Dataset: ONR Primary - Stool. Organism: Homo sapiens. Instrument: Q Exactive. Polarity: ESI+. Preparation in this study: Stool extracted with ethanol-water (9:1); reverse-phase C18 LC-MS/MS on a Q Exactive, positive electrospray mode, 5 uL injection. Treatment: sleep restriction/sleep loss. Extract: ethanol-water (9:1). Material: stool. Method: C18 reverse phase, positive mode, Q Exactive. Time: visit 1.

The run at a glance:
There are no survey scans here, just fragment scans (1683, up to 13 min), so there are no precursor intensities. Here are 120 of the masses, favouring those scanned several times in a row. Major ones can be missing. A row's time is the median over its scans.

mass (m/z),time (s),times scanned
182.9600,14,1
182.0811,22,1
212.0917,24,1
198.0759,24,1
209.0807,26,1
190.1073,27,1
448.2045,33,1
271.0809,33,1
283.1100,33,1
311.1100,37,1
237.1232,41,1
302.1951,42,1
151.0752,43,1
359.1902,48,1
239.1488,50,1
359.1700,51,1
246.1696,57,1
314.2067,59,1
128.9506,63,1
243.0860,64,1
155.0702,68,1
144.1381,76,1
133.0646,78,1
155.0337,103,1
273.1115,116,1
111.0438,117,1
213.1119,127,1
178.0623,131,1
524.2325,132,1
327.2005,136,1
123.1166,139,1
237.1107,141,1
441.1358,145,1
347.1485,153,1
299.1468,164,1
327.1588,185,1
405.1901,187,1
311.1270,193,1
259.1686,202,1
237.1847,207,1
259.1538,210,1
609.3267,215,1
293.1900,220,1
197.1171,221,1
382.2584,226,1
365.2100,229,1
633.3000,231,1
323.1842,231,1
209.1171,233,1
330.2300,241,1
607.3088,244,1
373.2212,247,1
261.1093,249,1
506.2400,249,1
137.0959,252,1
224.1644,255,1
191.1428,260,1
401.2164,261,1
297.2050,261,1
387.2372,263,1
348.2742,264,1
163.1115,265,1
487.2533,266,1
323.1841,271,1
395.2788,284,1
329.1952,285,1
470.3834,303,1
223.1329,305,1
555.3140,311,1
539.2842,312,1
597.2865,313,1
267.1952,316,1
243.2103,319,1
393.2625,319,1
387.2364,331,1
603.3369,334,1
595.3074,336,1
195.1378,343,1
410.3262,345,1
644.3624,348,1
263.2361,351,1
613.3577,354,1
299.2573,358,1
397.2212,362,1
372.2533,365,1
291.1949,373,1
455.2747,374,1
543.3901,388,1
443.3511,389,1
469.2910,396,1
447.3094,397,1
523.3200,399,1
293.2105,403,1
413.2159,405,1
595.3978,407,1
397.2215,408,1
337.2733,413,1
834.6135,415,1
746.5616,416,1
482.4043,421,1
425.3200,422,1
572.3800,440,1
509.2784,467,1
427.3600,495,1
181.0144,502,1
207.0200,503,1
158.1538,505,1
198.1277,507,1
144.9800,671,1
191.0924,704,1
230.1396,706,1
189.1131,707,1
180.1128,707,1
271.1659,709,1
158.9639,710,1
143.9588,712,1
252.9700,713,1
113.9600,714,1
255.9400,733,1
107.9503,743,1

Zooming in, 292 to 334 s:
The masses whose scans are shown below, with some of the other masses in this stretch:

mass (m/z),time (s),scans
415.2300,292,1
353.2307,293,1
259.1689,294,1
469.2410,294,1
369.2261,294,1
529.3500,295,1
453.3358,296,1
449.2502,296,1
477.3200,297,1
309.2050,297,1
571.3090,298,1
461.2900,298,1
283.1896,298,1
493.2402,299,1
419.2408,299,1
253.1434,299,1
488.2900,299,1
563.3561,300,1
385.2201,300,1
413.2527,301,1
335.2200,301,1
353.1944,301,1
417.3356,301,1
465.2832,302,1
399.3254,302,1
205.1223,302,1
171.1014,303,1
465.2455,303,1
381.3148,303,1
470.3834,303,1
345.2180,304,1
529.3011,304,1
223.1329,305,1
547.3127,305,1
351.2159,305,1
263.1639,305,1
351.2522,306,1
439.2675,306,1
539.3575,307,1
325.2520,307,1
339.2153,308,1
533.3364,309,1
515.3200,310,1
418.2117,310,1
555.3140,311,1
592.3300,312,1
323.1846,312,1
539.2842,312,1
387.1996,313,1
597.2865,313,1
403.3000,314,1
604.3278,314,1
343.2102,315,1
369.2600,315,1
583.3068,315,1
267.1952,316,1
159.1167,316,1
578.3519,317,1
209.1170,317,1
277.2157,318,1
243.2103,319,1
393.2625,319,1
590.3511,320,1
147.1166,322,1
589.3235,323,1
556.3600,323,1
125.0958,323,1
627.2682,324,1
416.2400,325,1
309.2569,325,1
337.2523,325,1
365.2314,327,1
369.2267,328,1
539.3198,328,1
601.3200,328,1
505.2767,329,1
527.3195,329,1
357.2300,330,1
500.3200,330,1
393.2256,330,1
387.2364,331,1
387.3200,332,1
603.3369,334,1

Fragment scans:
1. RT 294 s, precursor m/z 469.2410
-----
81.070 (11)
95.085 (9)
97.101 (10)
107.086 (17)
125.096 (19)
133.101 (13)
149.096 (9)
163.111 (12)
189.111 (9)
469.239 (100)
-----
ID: Tentative composition C22H38NaO9+. (p = 0.65).
Assigned peaks:
469.239 = precursor
189.111 = C9H17O4+
163.111 = C11H15O+
149.096 = C10H13O+
133.101 = C10H13+
125.096 = C8H13O+
107.086 = C8H11+
97.101 = C7H13+
95.085 = C7H11+
81.070 = C6H9+

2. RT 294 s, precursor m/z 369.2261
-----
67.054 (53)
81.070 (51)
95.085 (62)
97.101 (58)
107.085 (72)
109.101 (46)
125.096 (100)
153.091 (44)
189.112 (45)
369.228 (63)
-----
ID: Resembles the [M+H-H2O]+ spectrum of 2-[5-[2-[2-[5-(2-oxopropyl)oxolan-2-yl]propanoyloxy]butyl]oxolan-2-yl]propanoic acid (CCC(CC1CCC(C(C)C(=O)O)O1)OC(=O)C(C)C1CCC(CC(C)=O)O1, m/z 381.2272); the precursor differs by -C. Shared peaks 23, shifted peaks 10. Ion formula C20H33O6+. The link is tentative.
Assigned peaks:
369.228 = precursor
189.112 = C9H17O4+
153.091 = C9H13O2+
125.096 = C8H13O+
109.101 = C8H13+
107.085 = C8H11+
97.101 = C7H13+
95.085 = C7H11+
81.070 = C6H9+
67.054 = C5H7+

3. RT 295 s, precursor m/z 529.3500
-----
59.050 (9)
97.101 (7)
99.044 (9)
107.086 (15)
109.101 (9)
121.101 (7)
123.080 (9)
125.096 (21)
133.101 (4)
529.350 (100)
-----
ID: Tentative composition C30H50NaO6+. This ion alone may not settle the call. (p = 0.85).
Assigned peaks:
529.350 = precursor
133.101 = C10H13+
125.096 = C8H13O+
123.080 = C8H11O+
121.101 = C9H13+
109.101 = C8H13+
107.086 = C8H11+
99.044 = C5H7O2+
97.101 = C7H13+
59.050 = C3H7O+

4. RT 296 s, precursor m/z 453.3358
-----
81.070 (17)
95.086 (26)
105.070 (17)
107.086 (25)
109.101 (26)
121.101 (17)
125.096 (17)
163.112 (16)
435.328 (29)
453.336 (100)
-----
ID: Composition C30H45O3+; not identified further. (p = 1.00).
Assigned peaks:
453.336 = precursor
163.112 = C11H15O+
125.096 = C8H13O+
121.101 = C9H13+
109.101 = C8H13+
107.086 = C8H11+
105.070 = C8H9+
95.086 = C7H11+
81.070 = C6H9+

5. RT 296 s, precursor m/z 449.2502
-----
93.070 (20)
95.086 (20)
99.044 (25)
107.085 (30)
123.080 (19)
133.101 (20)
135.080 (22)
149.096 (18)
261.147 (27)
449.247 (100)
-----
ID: By mass alone: 149.096 C10H13O+, 135.080 C9H11O+, 133.101 C10H13+, 123.080 C8H11O+, 107.085 C8H11+, 99.044 C5H7O2+, 95.086 C7H11+, 93.070 C7H9+. Formula candidates: C23H38NaO7+, score 0.26. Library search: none.

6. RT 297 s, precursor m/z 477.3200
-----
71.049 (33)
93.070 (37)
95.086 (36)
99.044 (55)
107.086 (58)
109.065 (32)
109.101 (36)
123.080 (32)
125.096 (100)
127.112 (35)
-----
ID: Composition C28H45O6+; not identified further. (p = 0.95).
Assigned peaks:
127.112 = C8H15O+
125.096 = C8H13O+
123.080 = C8H11O+
109.101 = C8H13+
109.065 = C7H9O+
107.086 = C8H11+
99.044 = C5H7O2+
95.086 = C7H11+
93.070 = C7H9+
71.049 = C4H7O+

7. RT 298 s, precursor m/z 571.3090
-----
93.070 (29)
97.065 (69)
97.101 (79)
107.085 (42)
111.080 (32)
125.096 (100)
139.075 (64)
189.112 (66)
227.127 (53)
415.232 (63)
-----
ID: Tentative composition C29H47O11+. A better scan would help confirm this. (p = 0.78).
Assigned peaks:
415.232 = C21H35O8+
227.127 = C12H19O4+
189.112 = C9H17O4+
139.075 = C8H11O2+
125.096 = C8H13O+
111.080 = C7H11O+
107.085 = C8H11+
97.101 = C7H13+
97.065 = C6H9O+
93.070 = C7H9+

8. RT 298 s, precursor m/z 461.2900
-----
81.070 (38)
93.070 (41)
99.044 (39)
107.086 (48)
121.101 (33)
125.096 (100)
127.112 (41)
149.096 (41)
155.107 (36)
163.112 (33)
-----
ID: Composition C27H41O6+; not identified further. (p = 0.93).
Assigned peaks:
163.112 = C11H15O+
155.107 = C9H15O2+
149.096 = C10H13O+
127.112 = C8H15O+
125.096 = C8H13O+
121.101 = C9H13+
107.086 = C8H11+
99.044 = C5H7O2+
93.070 = C7H9+
81.070 = C6H9+

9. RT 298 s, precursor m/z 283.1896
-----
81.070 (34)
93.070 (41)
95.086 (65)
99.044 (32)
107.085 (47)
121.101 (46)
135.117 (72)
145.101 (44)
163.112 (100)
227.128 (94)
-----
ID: Composition C16H27O4+; not identified further. This ion alone may not settle the call. (p = 0.98).
Assigned peaks:
227.128 = C12H19O4+ (loss of C4H8)
163.112 = C11H15O+
145.101 = C11H13+
135.117 = C10H15+
121.101 = C9H13+
107.085 = C8H11+
99.044 = C5H7O2+
95.086 = C7H11+
93.070 = C7H9+
81.070 = C6H9+

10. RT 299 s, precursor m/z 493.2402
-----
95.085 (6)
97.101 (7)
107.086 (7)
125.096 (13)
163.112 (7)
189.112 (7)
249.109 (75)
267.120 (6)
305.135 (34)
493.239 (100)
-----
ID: Ion C24H38NaO9+, likely [M+Na]+ of C24H38O9; structure open. (p = 0.85).
Assigned peaks:
493.239 = precursor
305.135 = C15H22NaO5+
267.120 = C12H20NaO5+
249.109 = C12H18NaO4+
189.112 = C9H17O4+
163.112 = C11H15O+
125.096 = C8H13O+
107.086 = C8H11+
97.101 = C7H13+
95.085 = C7H11+

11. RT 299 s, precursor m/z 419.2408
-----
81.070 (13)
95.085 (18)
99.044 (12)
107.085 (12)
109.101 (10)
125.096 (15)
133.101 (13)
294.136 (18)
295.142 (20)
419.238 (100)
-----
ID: By mass alone: 133.101 C10H13+, 125.096 C8H13O+, 109.101 C8H13+, 107.085 C8H11+, 99.044 C5H7O2+, 95.085 C7H11+, 81.070 C6H9+. No formula scored well. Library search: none.

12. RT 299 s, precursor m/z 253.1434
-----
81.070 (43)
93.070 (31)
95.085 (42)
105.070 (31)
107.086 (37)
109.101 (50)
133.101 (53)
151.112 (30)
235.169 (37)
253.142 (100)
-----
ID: Composition C14H21O4+; not identified further. (p = 0.98).
Assigned peaks:
253.142 = precursor
151.112 = C10H15O+
133.101 = C10H13+
109.101 = C8H13+
107.086 = C8H11+
105.070 = C8H9+
95.085 = C7H11+
93.070 = C7H9+
81.070 = C6H9+

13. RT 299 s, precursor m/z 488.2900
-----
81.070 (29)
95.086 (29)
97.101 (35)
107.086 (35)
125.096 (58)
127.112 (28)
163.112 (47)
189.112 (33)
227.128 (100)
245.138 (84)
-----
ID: By mass alone: 163.112 C11H15O+, 127.112 C8H15O+, 125.096 C8H13O+, 107.086 C8H11+, 97.101 C7H13+, 95.086 C7H11+, 81.070 C6H9+. No formula scored well. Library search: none.

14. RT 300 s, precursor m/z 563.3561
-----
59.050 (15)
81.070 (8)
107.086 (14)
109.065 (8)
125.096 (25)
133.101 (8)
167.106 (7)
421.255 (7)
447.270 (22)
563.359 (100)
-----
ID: Tentative composition C32H51O8+. A better scan would help confirm this. (p = 0.70).
Assigned peaks:
563.359 = precursor
167.106 = C10H15O2+
133.101 = C10H13+
125.096 = C8H13O+
109.065 = C7H9O+
107.086 = C8H11+
81.070 = C6H9+
59.050 = C3H7O+

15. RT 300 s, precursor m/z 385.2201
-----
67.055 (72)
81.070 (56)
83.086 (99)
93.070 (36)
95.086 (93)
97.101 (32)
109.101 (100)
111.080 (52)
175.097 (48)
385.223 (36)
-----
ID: Ion C20H33O7+; neutral C20H32O7, RDBE 5; structure open.
Assigned peaks:
385.223 = precursor
175.097 = C8H15O4+
111.080 = C7H11O+
109.101 = C8H13+
97.101 = C7H13+
95.086 = C7H11+
93.070 = C7H9+
83.086 = C6H11+
81.070 = C6H9+
67.055 = C5H7+

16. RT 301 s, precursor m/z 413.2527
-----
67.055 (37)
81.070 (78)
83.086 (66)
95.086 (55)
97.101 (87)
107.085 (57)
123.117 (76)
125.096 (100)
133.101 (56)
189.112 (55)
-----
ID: Formula only (level 4): ion C22H37O7+; adduct uncertain.
Assigned peaks:
189.112 = C9H17O4+
133.101 = C10H13+
125.096 = C8H13O+
123.117 = C9H15+
107.085 = C8H11+
97.101 = C7H13+
95.086 = C7H11+
83.086 = C6H11+
81.070 = C6H9+
67.055 = C5H7+

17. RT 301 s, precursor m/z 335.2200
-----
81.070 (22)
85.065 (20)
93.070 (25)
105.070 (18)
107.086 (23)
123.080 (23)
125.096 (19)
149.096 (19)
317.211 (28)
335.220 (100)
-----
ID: Composition C20H31O4+; not identified further. (p = 1.00).
Assigned peaks:
335.220 = precursor
317.211 = C20H29O3+ (loss of H2O)
149.096 = C10H13O+
125.096 = C8H13O+
123.080 = C8H11O+
107.086 = C8H11+
105.070 = C8H9+
93.070 = C7H9+
85.065 = C5H9O+
81.070 = C6H9+

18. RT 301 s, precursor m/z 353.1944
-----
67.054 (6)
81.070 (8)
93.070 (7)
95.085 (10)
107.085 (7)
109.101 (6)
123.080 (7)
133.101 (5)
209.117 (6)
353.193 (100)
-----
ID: Tentative composition C17H30NaO6+. This ion alone may not settle the call. (p = 0.68).
Assigned peaks:
353.193 = precursor
209.117 = C12H17O3+
133.101 = C10H13+
123.080 = C8H11O+
109.101 = C8H13+
107.085 = C8H11+
95.085 = C7H11+
93.070 = C7H9+
81.070 = C6H9+
67.054 = C5H7+

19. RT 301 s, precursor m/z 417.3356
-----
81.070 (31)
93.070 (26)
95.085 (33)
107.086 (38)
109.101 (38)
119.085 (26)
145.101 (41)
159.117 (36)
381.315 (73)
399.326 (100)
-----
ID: Composition C27H45O3+; not identified further. (p = 1.00).
Assigned peaks:
399.326 = C27H43O2+ (loss of H2O)
381.315 = C27H41O+ (loss of 2 H2O)
159.117 = C12H15+
145.101 = C11H13+
119.085 = C9H11+
109.101 = C8H13+
107.086 = C8H11+
95.085 = C7H11+
93.070 = C7H9+
81.070 = C6H9+

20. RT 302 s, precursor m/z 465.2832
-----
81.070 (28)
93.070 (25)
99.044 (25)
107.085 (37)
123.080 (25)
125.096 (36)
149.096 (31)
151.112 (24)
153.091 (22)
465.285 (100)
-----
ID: Formula candidates: C26H41O7+, score 0.53. Assuming C26H41O7+: fragments: 153.091 C9H13O2+, 151.112 C10H15O+, 149.096 C10H13O+, 125.096 C8H13O+, 123.080 C8H11O+, 107.085 C8H11+, 99.044 C5H7O2+, 93.070 C7H9+, 81.070 C6H9+. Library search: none.

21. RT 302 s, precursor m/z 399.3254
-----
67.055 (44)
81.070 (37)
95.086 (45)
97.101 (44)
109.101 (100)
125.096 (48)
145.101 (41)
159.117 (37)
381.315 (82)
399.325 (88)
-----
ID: Composition C27H43O2+; not identified further. (p = 1.00).
Assigned peaks:
399.325 = precursor
381.315 = C27H41O+ (loss of H2O)
159.117 = C12H15+
145.101 = C11H13+
125.096 = C8H13O+
109.101 = C8H13+
97.101 = C7H13+
95.086 = C7H11+
81.070 = C6H9+
67.055 = C5H7+

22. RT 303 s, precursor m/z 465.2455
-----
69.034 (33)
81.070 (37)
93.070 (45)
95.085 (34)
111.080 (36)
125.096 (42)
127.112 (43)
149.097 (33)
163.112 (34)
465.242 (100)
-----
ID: By mass alone: 163.112 C11H15O+, 149.097 C10H13O+, 127.112 C8H15O+, 125.096 C8H13O+, 111.080 C7H11O+, 95.085 C7H11+, 93.070 C7H9+, 81.070 C6H9+, 69.034 C4H5O+. Formula candidates: C23H38NaO8+, score 0.11. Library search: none. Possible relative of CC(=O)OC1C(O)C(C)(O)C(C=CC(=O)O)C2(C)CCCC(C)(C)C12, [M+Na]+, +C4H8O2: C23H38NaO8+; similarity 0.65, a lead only.

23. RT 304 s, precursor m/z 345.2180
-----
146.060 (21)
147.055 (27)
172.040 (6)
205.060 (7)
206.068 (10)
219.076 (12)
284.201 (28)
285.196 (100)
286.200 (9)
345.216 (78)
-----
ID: Ion C20H29N2O3+, likely [M+H]+ of C20H28N2O3; structure open. (p = 0.84).
Assigned peaks:
345.216 = precursor
285.196 = C18H25N2O+ (loss of C2H4O2)
284.201 = C19H26NO+ (loss of CH3NO2)
219.076 = C11H11N2O3+
206.068 = C10H10N2O3+•
205.060 = C10H9N2O3+
172.040 = C10H6NO2+
147.055 = C8H7N2O+
146.060 = C9H8NO+

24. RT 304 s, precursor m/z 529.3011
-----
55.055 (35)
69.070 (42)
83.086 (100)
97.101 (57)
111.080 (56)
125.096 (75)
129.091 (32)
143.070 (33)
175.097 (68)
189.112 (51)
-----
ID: Tentative composition C27H45O10+. This ion alone may not settle the call. (p = 0.73).
Assigned peaks:
189.112 = C9H17O4+
175.097 = C8H15O4+
143.070 = C7H11O3+
129.091 = C7H13O2+
125.096 = C8H13O+
111.080 = C7H11O+
97.101 = C7H13+
83.086 = C6H11+
69.070 = C5H9+
55.055 = C4H7+

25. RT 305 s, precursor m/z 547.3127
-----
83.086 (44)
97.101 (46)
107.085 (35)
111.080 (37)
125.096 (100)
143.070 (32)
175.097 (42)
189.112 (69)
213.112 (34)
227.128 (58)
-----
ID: Tentative composition C27H47O11+.
Assigned peaks:
227.128 = C12H19O4+
213.112 = C11H17O4+
189.112 = C9H17O4+
175.097 = C8H15O4+
143.070 = C7H11O3+
125.096 = C8H13O+
111.080 = C7H11O+
107.085 = C8H11+
97.101 = C7H13+
83.086 = C6H11+

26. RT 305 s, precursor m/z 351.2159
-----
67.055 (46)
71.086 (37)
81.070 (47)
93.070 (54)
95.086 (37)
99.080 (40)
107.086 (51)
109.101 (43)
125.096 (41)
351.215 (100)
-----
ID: Tentative composition C20H31O5+. A better scan would help confirm this. (p = 0.72).
Assigned peaks:
351.215 = precursor
125.096 = C8H13O+
109.101 = C8H13+
107.086 = C8H11+
99.080 = C6H11O+
95.086 = C7H11+
93.070 = C7H9+
81.070 = C6H9+
71.086 = C5H11+
67.055 = C5H7+

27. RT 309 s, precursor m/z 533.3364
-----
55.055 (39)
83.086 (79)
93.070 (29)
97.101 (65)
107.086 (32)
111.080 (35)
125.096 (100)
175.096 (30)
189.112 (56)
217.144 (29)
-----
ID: By mass alone: 125.096 C8H13O+, 111.080 C7H11O+, 107.086 C8H11+, 97.101 C7H13+, 93.070 C7H9+, 83.086 C6H11+, 55.055 C4H7+. Formula candidates: C25H49N4O6S+, score 0.26. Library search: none.

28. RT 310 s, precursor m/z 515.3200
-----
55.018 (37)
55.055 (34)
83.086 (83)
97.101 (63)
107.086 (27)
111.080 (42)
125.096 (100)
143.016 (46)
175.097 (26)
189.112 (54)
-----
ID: Formula candidates: C27H47O9+, score 0.68. Top candidate: [M+H]+ of C27H46O9. Assuming C27H47O9+: assigned ions: 189.112 C9H17O4+, 175.097 C8H15O4+, 125.096 C8H13O+, 111.080 C7H11O+, 107.086 C8H11+, 97.101 C7H13+, 83.086 C6H11+, 55.055 C4H7+, 55.018 C3H3O+. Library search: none.

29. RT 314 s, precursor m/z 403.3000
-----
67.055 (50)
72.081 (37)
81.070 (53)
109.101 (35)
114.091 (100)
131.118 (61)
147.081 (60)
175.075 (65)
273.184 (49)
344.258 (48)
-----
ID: By mass alone: 131.118 C6H15N2O+, 114.091 C6H12NO+, 109.101 C8H13+, 81.070 C6H9+, 72.081 C4H10N+, 67.055 C5H7+. No formula scored well. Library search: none.

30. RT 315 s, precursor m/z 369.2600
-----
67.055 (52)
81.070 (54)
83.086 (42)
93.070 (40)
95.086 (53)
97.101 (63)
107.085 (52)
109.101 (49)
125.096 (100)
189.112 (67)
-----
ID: By mass alone: 125.096 C8H13O+, 109.101 C8H13+, 107.085 C8H11+, 97.101 C7H13+, 95.086 C7H11+, 93.070 C7H9+, 83.086 C6H11+, 81.070 C6H9+, 67.055 C5H7+. No formula scored well. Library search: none. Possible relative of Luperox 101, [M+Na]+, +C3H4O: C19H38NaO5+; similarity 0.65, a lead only.

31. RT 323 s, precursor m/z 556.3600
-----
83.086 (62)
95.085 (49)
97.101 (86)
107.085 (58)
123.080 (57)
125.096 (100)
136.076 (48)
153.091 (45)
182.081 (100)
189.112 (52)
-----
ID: Tentative composition C33H50NO6+. This ion alone may not settle the call. (p = 0.60).
Assigned peaks:
189.112 = C9H17O4+
182.081 = C9H12NO3+
153.091 = C9H13O2+
136.076 = C8H10NO+
125.096 = C8H13O+
123.080 = C8H11O+
107.085 = C8H11+
97.101 = C7H13+
95.085 = C7H11+
83.086 = C6H11+

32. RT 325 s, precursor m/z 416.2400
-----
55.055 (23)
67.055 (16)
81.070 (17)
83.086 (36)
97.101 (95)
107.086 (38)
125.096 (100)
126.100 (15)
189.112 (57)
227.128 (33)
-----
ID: By mass alone: 125.096 C8H13O+, 107.086 C8H11+, 97.101 C7H13+, 83.086 C6H11+, 81.070 C6H9+, 67.055 C5H7+, 55.055 C4H7+. No formula scored well. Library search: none.

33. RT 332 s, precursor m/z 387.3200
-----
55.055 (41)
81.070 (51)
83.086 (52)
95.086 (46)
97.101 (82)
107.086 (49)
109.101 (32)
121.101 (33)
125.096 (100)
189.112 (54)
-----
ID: By mass alone: 125.096 C8H13O+, 121.101 C9H13+, 109.101 C8H13+, 107.086 C8H11+, 97.101 C7H13+, 95.086 C7H11+, 83.086 C6H11+, 81.070 C6H9+, 55.055 C4H7+. Formula candidates: C21H43N2O4+, score 0.22. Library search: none.

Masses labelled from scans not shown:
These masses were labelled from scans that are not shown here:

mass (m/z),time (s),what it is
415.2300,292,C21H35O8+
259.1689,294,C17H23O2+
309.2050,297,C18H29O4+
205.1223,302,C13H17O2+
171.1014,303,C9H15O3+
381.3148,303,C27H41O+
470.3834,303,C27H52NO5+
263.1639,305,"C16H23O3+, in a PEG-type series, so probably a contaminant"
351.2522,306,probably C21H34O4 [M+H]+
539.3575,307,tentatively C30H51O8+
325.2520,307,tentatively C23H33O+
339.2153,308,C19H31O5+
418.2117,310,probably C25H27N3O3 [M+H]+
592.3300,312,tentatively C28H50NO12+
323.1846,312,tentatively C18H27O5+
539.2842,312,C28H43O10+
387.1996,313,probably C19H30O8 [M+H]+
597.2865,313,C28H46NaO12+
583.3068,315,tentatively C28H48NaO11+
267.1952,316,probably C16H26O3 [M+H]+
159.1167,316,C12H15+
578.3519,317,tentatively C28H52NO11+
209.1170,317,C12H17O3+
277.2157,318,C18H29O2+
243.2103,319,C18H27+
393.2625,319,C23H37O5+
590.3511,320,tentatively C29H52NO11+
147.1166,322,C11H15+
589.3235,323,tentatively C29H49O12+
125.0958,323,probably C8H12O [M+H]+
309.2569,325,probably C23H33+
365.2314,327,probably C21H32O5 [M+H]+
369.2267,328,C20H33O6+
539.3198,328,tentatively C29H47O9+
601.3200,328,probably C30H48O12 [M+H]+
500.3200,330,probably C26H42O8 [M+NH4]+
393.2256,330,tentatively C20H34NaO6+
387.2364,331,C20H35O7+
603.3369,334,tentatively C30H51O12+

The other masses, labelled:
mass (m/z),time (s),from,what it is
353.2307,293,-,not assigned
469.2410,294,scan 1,tentatively C22H38NaO9+
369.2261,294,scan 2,C20H33O6+
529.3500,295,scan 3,tentatively C30H50NaO6+
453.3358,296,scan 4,C30H45O3+
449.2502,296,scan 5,not assigned
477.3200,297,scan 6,C28H45O6+
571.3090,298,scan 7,tentatively C29H47O11+
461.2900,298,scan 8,C27H41O6+
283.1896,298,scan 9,probably C16H27O4+
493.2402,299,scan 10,probably C24H38O9 [M+Na]+
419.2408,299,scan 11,not assigned
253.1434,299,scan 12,C14H21O4+
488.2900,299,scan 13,not assigned
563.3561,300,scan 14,tentatively C32H51O8+
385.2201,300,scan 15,C20H33O7+
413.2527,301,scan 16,C22H37O7+
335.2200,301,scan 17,C20H31O4+
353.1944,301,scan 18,tentatively C17H30NaO6+
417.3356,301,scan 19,C27H45O3+
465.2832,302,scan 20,not assigned
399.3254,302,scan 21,C27H43O2+
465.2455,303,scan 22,not assigned
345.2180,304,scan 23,probably C20H28N2O3 [M+H]+
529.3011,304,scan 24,tentatively C27H45O10+
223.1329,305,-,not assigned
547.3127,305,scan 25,tentatively C27H47O11+
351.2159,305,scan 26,"tentatively C20H31O5+, in a PEG-type series, so probably a contaminant"
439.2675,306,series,"probably a PEG-type polymer or detergent, one of a series with steps of C2H4O"
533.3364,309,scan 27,not assigned
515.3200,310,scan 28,not assigned
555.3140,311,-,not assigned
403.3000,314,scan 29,not assigned
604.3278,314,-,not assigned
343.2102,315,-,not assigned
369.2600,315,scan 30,not assigned
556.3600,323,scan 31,tentatively C33H50NO6+
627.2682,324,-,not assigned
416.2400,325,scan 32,not assigned
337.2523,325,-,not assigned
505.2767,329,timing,probably [M+Na]+ of the molecule that gives 500.3200 (C26H42O8)
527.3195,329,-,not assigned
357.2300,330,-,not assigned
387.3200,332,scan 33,not assigned

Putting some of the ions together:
- At 330 s, 2 masses probably come from one molecule, C26H42O8: 500.3200 [M+NH4]+ and 505.2767 [M+Na]+.